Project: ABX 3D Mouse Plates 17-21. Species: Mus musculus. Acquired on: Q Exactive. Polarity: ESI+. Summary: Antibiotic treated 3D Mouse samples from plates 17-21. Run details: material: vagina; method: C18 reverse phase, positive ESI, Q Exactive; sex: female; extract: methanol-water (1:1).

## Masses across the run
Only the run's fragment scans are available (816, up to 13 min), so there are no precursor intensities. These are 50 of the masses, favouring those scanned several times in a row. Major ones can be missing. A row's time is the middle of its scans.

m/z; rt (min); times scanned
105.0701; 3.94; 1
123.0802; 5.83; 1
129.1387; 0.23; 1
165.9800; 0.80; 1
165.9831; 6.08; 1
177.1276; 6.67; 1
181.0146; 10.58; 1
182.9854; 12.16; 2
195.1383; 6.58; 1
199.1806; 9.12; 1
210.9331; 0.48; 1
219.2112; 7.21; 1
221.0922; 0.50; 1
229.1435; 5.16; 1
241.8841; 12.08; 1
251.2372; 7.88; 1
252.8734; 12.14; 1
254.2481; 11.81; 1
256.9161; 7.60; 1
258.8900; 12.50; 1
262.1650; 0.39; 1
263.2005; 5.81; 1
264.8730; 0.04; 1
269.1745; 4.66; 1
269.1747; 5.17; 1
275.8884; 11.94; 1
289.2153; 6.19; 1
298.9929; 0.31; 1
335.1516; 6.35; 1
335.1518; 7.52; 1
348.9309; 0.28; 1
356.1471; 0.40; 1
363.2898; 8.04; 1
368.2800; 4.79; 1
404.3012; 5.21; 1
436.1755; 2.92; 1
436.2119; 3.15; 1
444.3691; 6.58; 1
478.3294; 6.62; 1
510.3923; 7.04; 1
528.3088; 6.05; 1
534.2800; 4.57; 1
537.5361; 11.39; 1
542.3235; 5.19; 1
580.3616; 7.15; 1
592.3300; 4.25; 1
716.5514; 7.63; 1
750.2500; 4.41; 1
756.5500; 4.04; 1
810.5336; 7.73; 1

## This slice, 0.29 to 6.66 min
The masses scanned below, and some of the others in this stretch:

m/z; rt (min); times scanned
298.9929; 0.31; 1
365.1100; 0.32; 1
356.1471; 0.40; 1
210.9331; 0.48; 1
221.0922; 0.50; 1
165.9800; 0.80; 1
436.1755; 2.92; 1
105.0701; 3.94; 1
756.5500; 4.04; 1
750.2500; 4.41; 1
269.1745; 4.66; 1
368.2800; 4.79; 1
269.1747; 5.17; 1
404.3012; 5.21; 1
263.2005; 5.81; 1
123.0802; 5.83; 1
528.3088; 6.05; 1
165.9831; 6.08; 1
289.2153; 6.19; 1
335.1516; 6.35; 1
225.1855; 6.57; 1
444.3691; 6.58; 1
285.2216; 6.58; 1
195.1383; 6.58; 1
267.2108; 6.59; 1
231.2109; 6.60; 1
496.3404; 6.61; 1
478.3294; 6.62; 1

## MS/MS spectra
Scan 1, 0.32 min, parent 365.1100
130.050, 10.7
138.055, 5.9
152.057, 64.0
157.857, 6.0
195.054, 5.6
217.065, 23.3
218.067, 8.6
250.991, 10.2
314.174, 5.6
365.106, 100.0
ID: By mass alone: 138.055 C7H8NO2+, 130.050 C5H8NO3+. Formula: undetermined. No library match.

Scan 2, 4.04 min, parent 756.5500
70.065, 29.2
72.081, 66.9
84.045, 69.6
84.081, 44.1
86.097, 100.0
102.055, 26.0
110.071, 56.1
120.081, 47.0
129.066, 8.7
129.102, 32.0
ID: By mass alone: 129.066 C5H9N2O2+, 120.081 C8H10N+, 110.071 C5H8N3+, 102.055 C4H8NO2+, 86.097 C5H12N+, 84.081 C5H10N+, 84.045 C4H6NO+, 72.081 C4H10N+, 70.065 C4H8N+. Candidate ion formulas, none certain: C39H74N5O9+ 0.16. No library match.

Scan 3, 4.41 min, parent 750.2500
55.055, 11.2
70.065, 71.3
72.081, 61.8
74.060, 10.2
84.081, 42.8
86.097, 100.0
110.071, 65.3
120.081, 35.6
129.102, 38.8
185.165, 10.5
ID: By mass alone: 129.102 C6H13N2O+, 120.081 C8H10N+, 110.071 C5H8N3+, 86.097 C5H12N+, 84.081 C5H10N+, 74.060 C3H8NO+, 72.081 C4H10N+, 70.065 C4H8N+, 55.055 C4H7+. Formula: undetermined. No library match.

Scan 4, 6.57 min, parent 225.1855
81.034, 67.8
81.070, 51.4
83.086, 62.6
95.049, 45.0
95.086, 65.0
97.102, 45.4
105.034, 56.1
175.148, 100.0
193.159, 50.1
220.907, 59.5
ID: Composition C14H25O2+; not identified further.
Peak assignments: 81.034 C5H5O+ (loss of C9H20O); 81.070 C6H9+ (loss of C8H16O2); 83.086 C6H11+ (loss of C8H14O2); 95.049 C6H7O+ (loss of C8H18O); 95.086 C7H11+ (loss of C7H14O2); 97.102 C7H13+ (loss of C7H12O2); 175.148 C13H19+; 193.159 C13H21O+ (loss of CH4O)

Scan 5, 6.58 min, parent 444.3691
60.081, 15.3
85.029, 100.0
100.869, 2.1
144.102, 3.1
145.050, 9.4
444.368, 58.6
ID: Level 3: CAR 18:0;O | C25H49NO5 | [M+H]+.
Peak assignments: 60.081 C3H10N+; 85.029 C4H5O2+; 145.050 C6H9O4+; 444.368 C25H50NO5+ (precursor)

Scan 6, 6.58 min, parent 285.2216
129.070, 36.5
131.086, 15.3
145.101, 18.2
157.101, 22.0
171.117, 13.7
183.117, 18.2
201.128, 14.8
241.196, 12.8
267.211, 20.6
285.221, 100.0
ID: Composition C20H29O+; not identified further.
Peak assignments: 129.070 C10H9+ (loss of C10H20O); 131.086 C10H11+ (loss of C10H18O); 145.101 C11H13+ (loss of C9H16O); 157.101 C12H13+ (loss of C8H16O); 171.117 C13H15+ (loss of C7H14O); 183.117 C14H15+ (loss of C6H14O); 201.128 C14H17O+ (loss of C6H12); 241.196 C18H25+ (loss of C2H4O); 267.211 C20H27+ (loss of H2O); 285.221 C20H29O+ (precursor)

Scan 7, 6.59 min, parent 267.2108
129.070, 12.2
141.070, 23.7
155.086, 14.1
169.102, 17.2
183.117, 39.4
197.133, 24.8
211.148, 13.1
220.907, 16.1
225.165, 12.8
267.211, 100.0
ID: Composition C20H27+; not identified further.
Peak assignments: 129.070 C10H9+ (loss of C10H18); 141.070 C11H9+ (loss of C9H18); 155.086 C12H11+ (loss of C8H16); 169.102 C13H13+ (loss of C7H14); 183.117 C14H15+ (loss of C6H12); 197.133 C15H17+ (loss of C5H10); 211.148 C16H19+ (loss of C4H8); 225.165 C17H21+ (loss of C3H6); 267.211 C20H27+ (precursor)
Candidates for C20H28O [M+H-H2O]+, with the chance of each: 22% Dehydroabietal, CC(C)c1ccc2c(c1)CCC1C(C)(C=O)CCCC21C; 78% something else

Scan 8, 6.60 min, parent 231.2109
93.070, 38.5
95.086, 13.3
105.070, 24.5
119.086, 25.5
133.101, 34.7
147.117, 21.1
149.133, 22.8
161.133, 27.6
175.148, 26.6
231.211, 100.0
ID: Composition C17H27+; not identified further.
Peak assignments: 93.070 C7H9+ (loss of C10H18); 95.086 C7H11+ (loss of C10H16); 105.070 C8H9+ (loss of C9H18); 119.086 C9H11+ (loss of C8H16); 133.101 C10H13+ (loss of C7H14); 147.117 C11H15+ (loss of C6H12); 149.133 C11H17+ (loss of C6H10); 161.133 C12H17+ (loss of C5H10); 175.148 C13H19+ (loss of C4H8); 231.211 C17H27+ (precursor)

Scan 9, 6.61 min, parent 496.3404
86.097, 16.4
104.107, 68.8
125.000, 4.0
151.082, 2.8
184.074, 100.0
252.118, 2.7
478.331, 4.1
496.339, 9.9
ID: Lipid: LPC 16:0 (C24H50NO7P, [M+H]+). The spectrum gives chain length, not branching or attachment site.
Peak assignments: 86.097 C5H12N+; 104.107 C5H14NO+; 125.000 C2H6O4P+; 184.074 C5H15NO4P+; 478.331 C24H49NO6P+ (loss of H2O); 496.339 C24H51NO7P+ (precursor)

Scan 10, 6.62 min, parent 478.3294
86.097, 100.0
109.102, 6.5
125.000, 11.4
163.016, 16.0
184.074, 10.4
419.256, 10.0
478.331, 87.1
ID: Elutes with scan 9, and the two masses fit one molecule, C24H50NO7P, as [M+H]+ there and [M+H-H2O]+ here. The ion is then C24H49NO6P+.
Peak assignments: 86.097 C5H12N+; 125.000 C2H6O4P+; 163.016 C5H8O4P+; 184.074 C5H15NO4P+; 419.256 C21H40O6P+ (loss of C3H9N); 478.331 C24H49NO6P+ (precursor)

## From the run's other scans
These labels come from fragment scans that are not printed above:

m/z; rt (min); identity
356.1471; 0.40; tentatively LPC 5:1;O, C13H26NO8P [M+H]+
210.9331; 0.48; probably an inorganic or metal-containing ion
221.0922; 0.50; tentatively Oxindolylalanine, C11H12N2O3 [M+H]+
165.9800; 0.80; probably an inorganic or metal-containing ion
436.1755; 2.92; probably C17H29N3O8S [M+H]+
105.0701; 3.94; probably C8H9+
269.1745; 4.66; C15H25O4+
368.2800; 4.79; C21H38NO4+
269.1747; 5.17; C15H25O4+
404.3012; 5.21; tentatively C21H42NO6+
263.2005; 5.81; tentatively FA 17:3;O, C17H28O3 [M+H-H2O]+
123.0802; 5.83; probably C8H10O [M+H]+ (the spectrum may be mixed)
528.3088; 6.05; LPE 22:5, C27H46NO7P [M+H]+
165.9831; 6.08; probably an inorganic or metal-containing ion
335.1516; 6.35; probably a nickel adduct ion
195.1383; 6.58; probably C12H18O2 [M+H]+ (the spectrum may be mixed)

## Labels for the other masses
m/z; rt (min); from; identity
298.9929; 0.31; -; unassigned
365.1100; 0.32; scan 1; unassigned
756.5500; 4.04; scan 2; unassigned
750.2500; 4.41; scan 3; unassigned
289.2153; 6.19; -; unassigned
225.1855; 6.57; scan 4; C14H25O2+
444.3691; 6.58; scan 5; CAR 18:0;O, C25H49NO5 [M+H]+
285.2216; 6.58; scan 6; C20H29O+
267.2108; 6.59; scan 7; C20H27+
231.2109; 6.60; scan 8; C17H27+
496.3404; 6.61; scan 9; LPC 16:0, C24H50NO7P [M+H]+
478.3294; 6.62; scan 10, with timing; probably [M+H-H2O]+ of the molecule that gives 496.3404 (LPC 16:0)

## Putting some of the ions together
- At 6.61 min, 2 masses probably come from one molecule, LPC 16:0 (C24H50NO7P): 496.3404 [M+H]+ and 478.3294 [M+H-H2O]+.